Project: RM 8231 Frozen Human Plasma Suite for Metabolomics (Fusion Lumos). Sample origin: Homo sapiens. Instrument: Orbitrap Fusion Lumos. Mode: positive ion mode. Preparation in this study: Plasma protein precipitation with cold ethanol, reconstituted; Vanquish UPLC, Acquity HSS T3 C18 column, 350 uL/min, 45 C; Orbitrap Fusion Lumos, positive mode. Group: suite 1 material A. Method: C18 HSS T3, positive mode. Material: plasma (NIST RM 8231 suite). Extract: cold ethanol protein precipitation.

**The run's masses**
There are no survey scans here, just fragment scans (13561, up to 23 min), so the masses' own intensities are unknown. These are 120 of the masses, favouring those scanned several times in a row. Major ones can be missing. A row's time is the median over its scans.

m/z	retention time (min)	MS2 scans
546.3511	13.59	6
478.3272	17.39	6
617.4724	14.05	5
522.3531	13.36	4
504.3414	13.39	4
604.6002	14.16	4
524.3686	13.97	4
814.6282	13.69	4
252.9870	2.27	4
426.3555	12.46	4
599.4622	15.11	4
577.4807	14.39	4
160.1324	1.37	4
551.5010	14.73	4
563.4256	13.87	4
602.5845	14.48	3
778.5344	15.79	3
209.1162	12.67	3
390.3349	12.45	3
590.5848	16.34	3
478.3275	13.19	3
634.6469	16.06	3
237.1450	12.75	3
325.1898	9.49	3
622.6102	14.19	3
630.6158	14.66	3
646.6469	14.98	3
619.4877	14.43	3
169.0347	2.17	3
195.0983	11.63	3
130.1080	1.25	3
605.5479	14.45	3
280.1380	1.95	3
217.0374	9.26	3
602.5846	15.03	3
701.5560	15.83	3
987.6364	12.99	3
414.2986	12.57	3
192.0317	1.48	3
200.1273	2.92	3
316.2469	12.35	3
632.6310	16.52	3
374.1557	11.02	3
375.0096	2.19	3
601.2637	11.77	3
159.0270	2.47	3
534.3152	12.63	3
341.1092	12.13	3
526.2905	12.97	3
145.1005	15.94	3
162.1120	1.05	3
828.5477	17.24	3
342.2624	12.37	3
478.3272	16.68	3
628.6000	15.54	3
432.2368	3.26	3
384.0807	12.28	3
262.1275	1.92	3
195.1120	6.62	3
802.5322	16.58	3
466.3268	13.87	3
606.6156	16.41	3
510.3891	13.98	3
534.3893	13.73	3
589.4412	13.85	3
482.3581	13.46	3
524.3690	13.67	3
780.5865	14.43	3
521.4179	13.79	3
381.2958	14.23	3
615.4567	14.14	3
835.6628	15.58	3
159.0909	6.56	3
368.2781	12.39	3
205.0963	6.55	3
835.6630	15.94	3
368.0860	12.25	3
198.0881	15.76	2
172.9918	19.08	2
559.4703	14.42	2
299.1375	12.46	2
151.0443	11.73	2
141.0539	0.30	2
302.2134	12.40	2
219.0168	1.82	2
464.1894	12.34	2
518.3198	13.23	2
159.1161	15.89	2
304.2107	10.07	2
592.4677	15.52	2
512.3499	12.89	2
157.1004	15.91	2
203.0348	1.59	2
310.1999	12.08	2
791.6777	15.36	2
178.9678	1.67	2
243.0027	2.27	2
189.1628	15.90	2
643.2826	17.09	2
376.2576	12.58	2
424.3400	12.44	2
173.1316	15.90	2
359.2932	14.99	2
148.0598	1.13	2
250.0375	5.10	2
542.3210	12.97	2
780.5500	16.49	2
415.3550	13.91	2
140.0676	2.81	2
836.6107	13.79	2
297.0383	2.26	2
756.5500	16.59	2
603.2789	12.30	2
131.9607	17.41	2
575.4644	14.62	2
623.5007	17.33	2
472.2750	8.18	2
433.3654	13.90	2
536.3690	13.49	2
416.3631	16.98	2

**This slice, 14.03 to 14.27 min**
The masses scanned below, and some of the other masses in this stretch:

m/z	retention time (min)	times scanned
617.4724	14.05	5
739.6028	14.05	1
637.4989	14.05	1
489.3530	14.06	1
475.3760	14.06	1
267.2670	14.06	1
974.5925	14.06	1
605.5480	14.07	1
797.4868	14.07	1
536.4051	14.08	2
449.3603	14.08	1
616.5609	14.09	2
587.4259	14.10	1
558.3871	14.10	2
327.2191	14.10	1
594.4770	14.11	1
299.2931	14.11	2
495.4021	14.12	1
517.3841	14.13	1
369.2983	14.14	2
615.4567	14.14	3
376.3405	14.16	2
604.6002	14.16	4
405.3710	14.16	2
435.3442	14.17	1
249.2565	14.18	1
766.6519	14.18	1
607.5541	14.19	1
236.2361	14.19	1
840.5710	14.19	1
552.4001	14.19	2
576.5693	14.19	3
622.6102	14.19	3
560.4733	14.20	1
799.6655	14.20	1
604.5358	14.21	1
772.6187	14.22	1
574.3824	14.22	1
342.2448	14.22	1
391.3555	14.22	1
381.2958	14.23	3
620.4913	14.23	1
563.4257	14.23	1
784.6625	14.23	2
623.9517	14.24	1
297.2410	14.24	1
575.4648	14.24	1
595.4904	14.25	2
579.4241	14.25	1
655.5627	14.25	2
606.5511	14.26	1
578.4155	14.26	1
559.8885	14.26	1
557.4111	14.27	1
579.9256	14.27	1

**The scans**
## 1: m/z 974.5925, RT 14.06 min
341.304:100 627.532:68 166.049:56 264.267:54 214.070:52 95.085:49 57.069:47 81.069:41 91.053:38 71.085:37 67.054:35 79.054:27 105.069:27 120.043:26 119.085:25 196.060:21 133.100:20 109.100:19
Fragments with one fitting formula: 133.100 C10H13+, 119.085 C9H11+, 109.100 C8H13+, 105.069 C8H9+, 95.085 C7H11+, 91.053 C7H7+, 81.069 C6H9+, 79.054 C6H7+, 71.085 C5H11+, 67.054 C5H7+, 57.069 C4H9+. Possible markers: 91.053 (benzyl or tropylium).

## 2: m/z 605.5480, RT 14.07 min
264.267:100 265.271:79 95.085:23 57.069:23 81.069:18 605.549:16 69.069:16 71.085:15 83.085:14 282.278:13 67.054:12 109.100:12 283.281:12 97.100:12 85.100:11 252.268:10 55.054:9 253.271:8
Fragments with one fitting formula: 109.100 C8H13+, 97.100 C7H13+, 95.085 C7H11+, 85.100 C6H13+, 83.085 C6H11+, 81.069 C6H9+, 71.085 C5H11+, 69.069 C5H9+, 67.054 C5H7+, 57.069 C4H9+, 55.054 C4H7+.

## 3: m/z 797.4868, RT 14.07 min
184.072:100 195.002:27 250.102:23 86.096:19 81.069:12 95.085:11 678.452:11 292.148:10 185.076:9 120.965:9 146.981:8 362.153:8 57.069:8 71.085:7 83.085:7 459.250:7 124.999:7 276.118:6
Fragments with one fitting formula: 95.085 C7H11+, 86.096 C5H12N+, 83.085 C6H11+, 81.069 C6H9+, 71.085 C5H11+, 57.069 C4H9+.

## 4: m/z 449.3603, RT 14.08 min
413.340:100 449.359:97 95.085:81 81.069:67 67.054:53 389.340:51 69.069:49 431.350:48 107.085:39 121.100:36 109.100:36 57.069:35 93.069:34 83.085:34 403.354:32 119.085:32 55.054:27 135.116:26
Composition C28H49O4+; not identified further. Confidence 1.00.
Peak assignments:
- 449.359 C28H49O4+ precursor
- 431.350 C28H47O3+ (H2O lost)
- 403.354 C27H47O2+ (CH2O2 lost)
- 389.340 C26H45O2+ (C2H4O2 lost)
- 135.116 C10H15+
- 121.100 C9H13+
- 119.085 C9H11+
- 109.100 C8H13+
- 107.085 C8H11+
- 95.085 C7H11+
- 93.069 C7H9+
- 83.085 C6H11+
- 81.069 C6H9+
- 69.069 C5H9+
- 67.054 C5H7+
- 57.069 C4H9+
- 55.054 C4H7+

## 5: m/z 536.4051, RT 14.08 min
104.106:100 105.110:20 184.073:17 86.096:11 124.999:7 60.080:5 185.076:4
Probably LPC O-20:1, C28H58NO6P, as [M+H]+. Confidence 0.85.
Peak assignments:
- 184.073 C5H15NO4P+
- 124.999 C2H6O4P+
- 104.106 C5H14NO+
- 86.096 C5H12N+
- 60.080 C3H10N+

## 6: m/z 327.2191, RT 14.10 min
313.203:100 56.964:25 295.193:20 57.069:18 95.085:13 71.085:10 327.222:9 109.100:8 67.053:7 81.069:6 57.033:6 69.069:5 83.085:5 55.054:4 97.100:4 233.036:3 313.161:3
Precursor loses CH4O to 295.193. Fragments with one fitting formula: 109.100 C8H13+, 95.085 C7H11+, 81.069 C6H9+, 71.085 C5H11+, 67.053 C5H7+, 57.069 C4H9+, 57.033 C3H5O+.

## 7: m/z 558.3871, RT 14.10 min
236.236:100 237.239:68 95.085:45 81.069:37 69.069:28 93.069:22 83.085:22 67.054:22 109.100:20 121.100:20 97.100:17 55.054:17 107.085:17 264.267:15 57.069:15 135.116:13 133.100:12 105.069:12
Elutes with scan 5, and the two masses fit one molecule, C28H58NO6P, as [M+H]+ there and [M+Na]+ here. The ion is then C28H58NNaO6P+.
Peak assignments:
- 264.267 C18H34N+
- 236.236 C16H30N+
- 135.116 C10H15+
- 133.100 C10H13+
- 121.100 C9H13+
- 109.100 C8H13+
- 107.085 C8H11+
- 105.069 C8H9+
- 97.100 C7H13+
- 95.085 C7H11+
- 93.069 C7H9+
- 83.085 C6H11+
- 81.069 C6H9+
- 69.069 C5H9+
- 67.054 C5H7+
- 57.069 C4H9+
- 55.054 C4H7+

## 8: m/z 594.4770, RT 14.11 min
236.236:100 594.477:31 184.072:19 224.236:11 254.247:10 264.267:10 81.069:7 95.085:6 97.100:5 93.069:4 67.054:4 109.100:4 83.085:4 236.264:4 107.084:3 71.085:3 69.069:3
Fragments with one fitting formula: 97.100 C7H13+, 95.085 C7H11+, 81.069 C6H9+.

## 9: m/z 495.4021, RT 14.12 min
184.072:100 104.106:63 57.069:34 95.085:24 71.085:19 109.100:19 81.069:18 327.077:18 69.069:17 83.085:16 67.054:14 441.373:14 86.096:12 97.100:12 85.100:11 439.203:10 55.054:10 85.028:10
Fragments with one fitting formula: 109.100 C8H13+, 104.106 C5H14NO+, 97.100 C7H13+, 95.085 C7H11+, 86.096 C5H12N+, 85.100 C6H13+, 85.028 C4H5O2+, 83.085 C6H11+, 81.069 C6H9+, 71.085 C5H11+, 69.069 C5H9+, 67.054 C5H7+, 57.069 C4H9+, 55.054 C4H7+. Possible markers: 104.106 (choline).

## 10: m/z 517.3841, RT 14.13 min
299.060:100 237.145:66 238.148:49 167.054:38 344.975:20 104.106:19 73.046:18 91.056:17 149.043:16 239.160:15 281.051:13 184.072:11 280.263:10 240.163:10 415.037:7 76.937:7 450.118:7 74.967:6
Fragments with one fitting formula: 149.043 C5H9O5+, 104.106 C5H14NO+. Possible markers: 104.106 (choline).

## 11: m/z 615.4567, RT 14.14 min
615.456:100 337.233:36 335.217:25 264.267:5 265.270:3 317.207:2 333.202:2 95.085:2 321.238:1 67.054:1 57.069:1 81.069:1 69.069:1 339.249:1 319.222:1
Best ion formula, uncertain: C36H64NaO6+. This scan alone may not settle the call. Confidence 0.88.
Peak assignments:
- 615.456 C36H64NaO6+ precursor
- 337.233 C18H34NaO4+
- 335.217 C18H32NaO4+
- 333.202 C18H30NaO4+
- 317.207 C18H30NaO3+
- 95.085 C7H11+

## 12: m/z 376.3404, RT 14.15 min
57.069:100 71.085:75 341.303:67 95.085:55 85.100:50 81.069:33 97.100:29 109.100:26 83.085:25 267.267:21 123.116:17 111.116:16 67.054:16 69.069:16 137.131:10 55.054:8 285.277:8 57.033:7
A weak lead: MG 18:0, C21H42O4, [M+NH4]+. Confidence 0.52.
Peak assignments:
- 341.303 C21H41O3+ (H2O + NH3 lost)
- 285.277 C18H37O2+ (C3H9NO2 lost)
- 267.267 C18H35O+
- 137.131 C10H17+
- 123.116 C9H15+
- 111.116 C8H15+
- 109.100 C8H13+
- 97.100 C7H13+
- 95.085 C7H11+
- 85.100 C6H13+
- 83.085 C6H11+
- 81.069 C6H9+
- 71.085 C5H11+
- 69.069 C5H9+
- 67.054 C5H7+
- 57.069 C4H9+
- 57.033 C3H5O+
- 55.054 C4H7+

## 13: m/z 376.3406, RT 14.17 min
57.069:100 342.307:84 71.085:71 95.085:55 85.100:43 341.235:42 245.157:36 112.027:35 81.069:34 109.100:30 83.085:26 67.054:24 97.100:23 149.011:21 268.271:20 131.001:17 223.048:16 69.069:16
Probably MG 18:0, C21H42O4, as [M+NH4]+. Confidence 0.88.
Peak assignments:
- 109.100 C8H13+
- 97.100 C7H13+
- 95.085 C7H11+
- 85.100 C6H13+
- 83.085 C6H11+
- 81.069 C6H9+
- 71.085 C5H11+
- 69.069 C5H9+
- 67.054 C5H7+
- 57.069 C4H9+

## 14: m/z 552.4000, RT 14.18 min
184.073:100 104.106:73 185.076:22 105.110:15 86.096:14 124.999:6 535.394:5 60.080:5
[M+H]+ of LPC 20:0, C28H58NO7P (rule-based lipid annotation).
Peak assignments:
- 184.073 C5H15NO4P+
- 124.999 C2H6O4P+
- 104.106 C5H14NO+
- 86.096 C5H12N+
- 60.080 C3H10N+

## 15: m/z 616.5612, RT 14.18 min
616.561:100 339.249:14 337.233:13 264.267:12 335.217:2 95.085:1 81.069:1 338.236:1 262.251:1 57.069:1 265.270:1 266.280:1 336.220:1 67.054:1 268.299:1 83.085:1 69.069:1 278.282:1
Fragments with one fitting formula: 95.085 C7H11+, 83.085 C6H11+, 81.069 C6H9+, 69.069 C5H9+, 67.054 C5H7+, 57.069 C4H9+.

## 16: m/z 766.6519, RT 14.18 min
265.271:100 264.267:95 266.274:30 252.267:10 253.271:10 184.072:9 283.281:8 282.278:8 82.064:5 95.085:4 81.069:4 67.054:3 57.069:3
Best ion formula, uncertain: C46H88NO7+. Some main peaks are unassigned, so the spectrum may be mixed.

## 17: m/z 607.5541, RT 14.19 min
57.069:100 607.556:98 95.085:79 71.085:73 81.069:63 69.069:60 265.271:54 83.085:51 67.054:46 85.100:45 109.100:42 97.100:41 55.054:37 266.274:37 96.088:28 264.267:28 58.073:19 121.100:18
Fragments with one fitting formula: 121.100 C9H13+, 109.100 C8H13+, 97.100 C7H13+, 95.085 C7H11+, 85.100 C6H13+, 83.085 C6H11+, 81.069 C6H9+, 71.085 C5H11+, 69.069 C5H9+, 67.054 C5H7+, 57.069 C4H9+, 55.054 C4H7+. Ranked ion formulas (unconfirmed): C41H71N2O+, score 0.12.

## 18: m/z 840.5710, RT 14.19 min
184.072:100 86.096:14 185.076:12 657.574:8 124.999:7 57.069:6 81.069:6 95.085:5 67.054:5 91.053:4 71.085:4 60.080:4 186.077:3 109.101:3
Best ion formula, uncertain: C44H84NNaO10P+. Another ion of the same compound would help confirm this. Confidence 0.55.
Peak assignments:
- 95.085 C7H11+
- 91.053 C7H7+
- 86.096 C5H12N+
- 81.069 C6H9+
- 71.085 C5H11+
- 67.054 C5H7+
- 57.069 C4H9+

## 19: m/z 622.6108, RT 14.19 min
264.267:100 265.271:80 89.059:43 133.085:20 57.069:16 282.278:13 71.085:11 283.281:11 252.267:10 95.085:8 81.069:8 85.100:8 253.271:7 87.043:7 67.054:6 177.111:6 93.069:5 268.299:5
The fragments point to ceramide: Cer 18:1;O2/22:0, C40H79NO3, [M+H]+.
Peak assignments:
- 282.278 C18H36NO+
- 268.299 C18H38N+
- 264.267 C18H34N+
- 252.267 C17H34N+
- 95.085 C7H11+
- 93.069 C7H9+
- 87.043 C4H7O2+
- 85.100 C6H13+
- 81.069 C6H9+
- 71.085 C5H11+
- 67.054 C5H7+
- 57.069 C4H9+

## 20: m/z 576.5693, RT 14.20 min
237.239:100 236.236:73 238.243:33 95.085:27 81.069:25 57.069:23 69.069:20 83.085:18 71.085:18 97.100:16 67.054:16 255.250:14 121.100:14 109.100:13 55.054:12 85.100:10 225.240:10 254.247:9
Best ion formula, uncertain: C38H74NO2+. Confidence 0.79.
Peak assignments:
- 254.247 C16H32NO+
- 236.236 C16H30N+
- 121.100 C9H13+
- 109.100 C8H13+
- 97.100 C7H13+
- 95.085 C7H11+
- 85.100 C6H13+
- 83.085 C6H11+
- 81.069 C6H9+
- 71.085 C5H11+
- 69.069 C5H9+
- 67.054 C5H7+
- 57.069 C4H9+
- 55.054 C4H7+

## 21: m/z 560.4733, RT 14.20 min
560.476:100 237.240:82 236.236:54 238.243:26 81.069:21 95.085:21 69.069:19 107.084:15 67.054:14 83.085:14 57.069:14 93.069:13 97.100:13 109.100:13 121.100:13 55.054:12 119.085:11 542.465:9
Fragments with one fitting formula: 121.100 C9H13+, 119.085 C9H11+, 109.100 C8H13+, 107.084 C8H11+, 97.100 C7H13+, 95.085 C7H11+, 93.069 C7H9+, 83.085 C6H11+, 81.069 C6H9+, 69.069 C5H9+, 67.054 C5H7+, 57.069 C4H9+, 55.054 C4H7+.

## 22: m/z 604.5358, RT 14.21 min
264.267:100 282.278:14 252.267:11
Best ion formula, uncertain: C39H71O4+. What was isolated is the M+1 isotope of that ion.

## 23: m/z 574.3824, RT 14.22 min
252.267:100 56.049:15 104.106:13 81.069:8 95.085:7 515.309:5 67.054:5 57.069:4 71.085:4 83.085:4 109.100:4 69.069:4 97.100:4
Appears at about the same time as scan 14, and together they fit one molecule, C28H58NO7P, as [M+H]+ there and [M+Na]+ here. Probably LPC 20:0, C28H58NO7P, as [M+Na]+. This scan alone may not settle the call. Confidence 0.72.
Peak assignments:
- 252.267 C17H34N+
- 109.100 C8H13+
- 104.106 C5H14NO+
- 95.085 C7H11+
- 83.085 C6H11+
- 81.069 C6H9+
- 71.085 C5H11+
- 67.054 C5H7+
- 57.069 C4H9+
- 56.049 C3H6N+

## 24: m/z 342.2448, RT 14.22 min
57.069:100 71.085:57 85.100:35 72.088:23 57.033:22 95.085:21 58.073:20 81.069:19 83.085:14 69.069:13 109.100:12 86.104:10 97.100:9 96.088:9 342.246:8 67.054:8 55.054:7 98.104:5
Ranked ion formulas (unconfirmed): C19H36NO2S+, score 0.57. The first would be C19H35NO2S as [M+H]+. Assuming C19H36NO2S+: peaks explained: 109.100 C8H13+, 97.100 C7H13+, 95.085 C7H11+, 85.100 C6H13+, 83.085 C6H11+, 81.069 C6H9+, 71.085 C5H11+, 69.069 C5H9+, 67.054 C5H7+, 57.069 C4H9+, 57.033 C3H5O+, 55.054 C4H7+.

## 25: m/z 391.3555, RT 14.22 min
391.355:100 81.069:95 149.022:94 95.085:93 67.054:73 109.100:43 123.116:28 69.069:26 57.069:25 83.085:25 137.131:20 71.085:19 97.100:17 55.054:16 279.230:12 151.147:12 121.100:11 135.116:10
Likely formula C26H46O2 ([M+H]+, ion C26H47O2+). Confidence 0.90.
Peak assignments:
- 391.355 C26H47O2+ precursor
- 279.230 C18H31O2+
- 151.147 C11H19+
- 137.131 C10H17+
- 135.116 C10H15+
- 123.116 C9H15+
- 121.100 C9H13+
- 109.100 C8H13+
- 97.100 C7H13+
- 95.085 C7H11+
- 83.085 C6H11+
- 81.069 C6H9+
- 71.085 C5H11+
- 69.069 C5H9+
- 67.054 C5H7+
- 57.069 C4H9+
- 55.054 C4H7+

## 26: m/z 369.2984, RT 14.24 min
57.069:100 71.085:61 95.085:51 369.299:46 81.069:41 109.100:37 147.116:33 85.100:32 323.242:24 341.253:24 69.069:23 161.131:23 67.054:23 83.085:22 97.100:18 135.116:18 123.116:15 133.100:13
Likely formula C22H40O4 ([M+H]+, ion C22H41O4+). Confidence 0.76.
Possible structures for C22H40O4 [M+H]+ (probability):
- 27% [(3S)-2-oxooxolan-3-yl] octadecanoate, CCCCCCCCCCCCCCCCCC(=O)OC1CCOC1=O
- 73% not listed
Peak assignments:
- 369.299 C22H41O4+ precursor
- 161.131 C12H17+
- 147.116 C11H15+
- 135.116 C10H15+
- 133.100 C10H13+
- 123.116 C9H15+
- 109.100 C8H13+
- 97.100 C7H13+
- 95.085 C7H11+
- 85.100 C6H13+
- 83.085 C6H11+
- 81.069 C6H9+
- 71.085 C5H11+
- 69.069 C5H9+
- 67.054 C5H7+
- 57.069 C4H9+

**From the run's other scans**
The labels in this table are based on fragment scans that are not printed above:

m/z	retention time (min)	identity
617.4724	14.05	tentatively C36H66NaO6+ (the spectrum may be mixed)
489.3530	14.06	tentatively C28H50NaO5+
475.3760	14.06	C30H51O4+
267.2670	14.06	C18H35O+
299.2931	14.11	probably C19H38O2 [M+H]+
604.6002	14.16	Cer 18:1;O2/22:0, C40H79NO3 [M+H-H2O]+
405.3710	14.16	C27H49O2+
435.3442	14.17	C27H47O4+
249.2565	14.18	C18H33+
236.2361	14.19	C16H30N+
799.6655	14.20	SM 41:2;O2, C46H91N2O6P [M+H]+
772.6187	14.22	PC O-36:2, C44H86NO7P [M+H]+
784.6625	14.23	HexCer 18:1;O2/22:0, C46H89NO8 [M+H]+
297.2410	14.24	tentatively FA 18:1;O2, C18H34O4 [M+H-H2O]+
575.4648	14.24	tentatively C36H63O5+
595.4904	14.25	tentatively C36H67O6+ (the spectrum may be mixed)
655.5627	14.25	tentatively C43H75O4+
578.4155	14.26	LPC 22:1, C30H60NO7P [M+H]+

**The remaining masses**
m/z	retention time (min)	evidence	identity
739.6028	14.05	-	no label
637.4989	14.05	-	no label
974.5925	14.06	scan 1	no label
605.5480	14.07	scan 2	no label
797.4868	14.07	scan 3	no label
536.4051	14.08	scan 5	likely LPC O-20:1, C28H58NO6P [M+H]+
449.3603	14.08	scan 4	C28H49O4+
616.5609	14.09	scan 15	no label
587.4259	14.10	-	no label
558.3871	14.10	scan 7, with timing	probably [M+Na]+ of the molecule that gives 536.4051 (likely LPC O-20:1)
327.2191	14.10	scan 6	no label
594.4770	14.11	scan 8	no label
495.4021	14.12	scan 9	no label
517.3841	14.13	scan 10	no label
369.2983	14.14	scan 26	probably C22H40O4 [M+H]+
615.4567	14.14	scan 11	tentatively C36H64NaO6+
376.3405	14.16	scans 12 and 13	likely MG 18:0, C21H42O4 [M+NH4]+
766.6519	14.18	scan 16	tentatively C46H88NO7+ (the spectrum may be mixed)
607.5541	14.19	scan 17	no label
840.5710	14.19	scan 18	tentatively C44H84NNaO10P+
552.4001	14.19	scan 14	LPC 20:0, C28H58NO7P [M+H]+
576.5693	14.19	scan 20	tentatively C38H74NO2+
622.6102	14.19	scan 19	Cer 18:1;O2/22:0, C40H79NO3 [M+H]+
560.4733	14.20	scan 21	no label
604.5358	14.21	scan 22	perhaps an isotope peak of C39H71O4+
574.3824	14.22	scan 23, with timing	probably [M+Na]+ of the molecule that gives 552.4001 (LPC 20:0)
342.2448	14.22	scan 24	no label
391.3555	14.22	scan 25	probably C26H46O2 [M+H]+
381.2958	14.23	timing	probably [M+Na]+ of the molecule that gives 376.3405 (likely MG 18:0)
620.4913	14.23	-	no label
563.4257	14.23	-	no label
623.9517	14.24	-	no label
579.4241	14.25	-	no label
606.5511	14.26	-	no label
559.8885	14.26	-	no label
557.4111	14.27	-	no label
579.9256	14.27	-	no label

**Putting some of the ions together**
- At 14.08 min, 2 masses probably come from one molecule, likely LPC O-20:1 (C28H58NO6P): 536.4051 [M+H]+ and 558.3871 [M+Na]+.
- At 14.16 min, 2 masses probably come from one molecule, likely MG 18:0 (C21H42O4): 376.3405 [M+NH4]+ and 381.2958 [M+Na]+.
- At 14.19 min, 2 masses probably come from one molecule, LPC 20:0 (C28H58NO7P): 552.4001 [M+H]+ and 574.3824 [M+Na]+.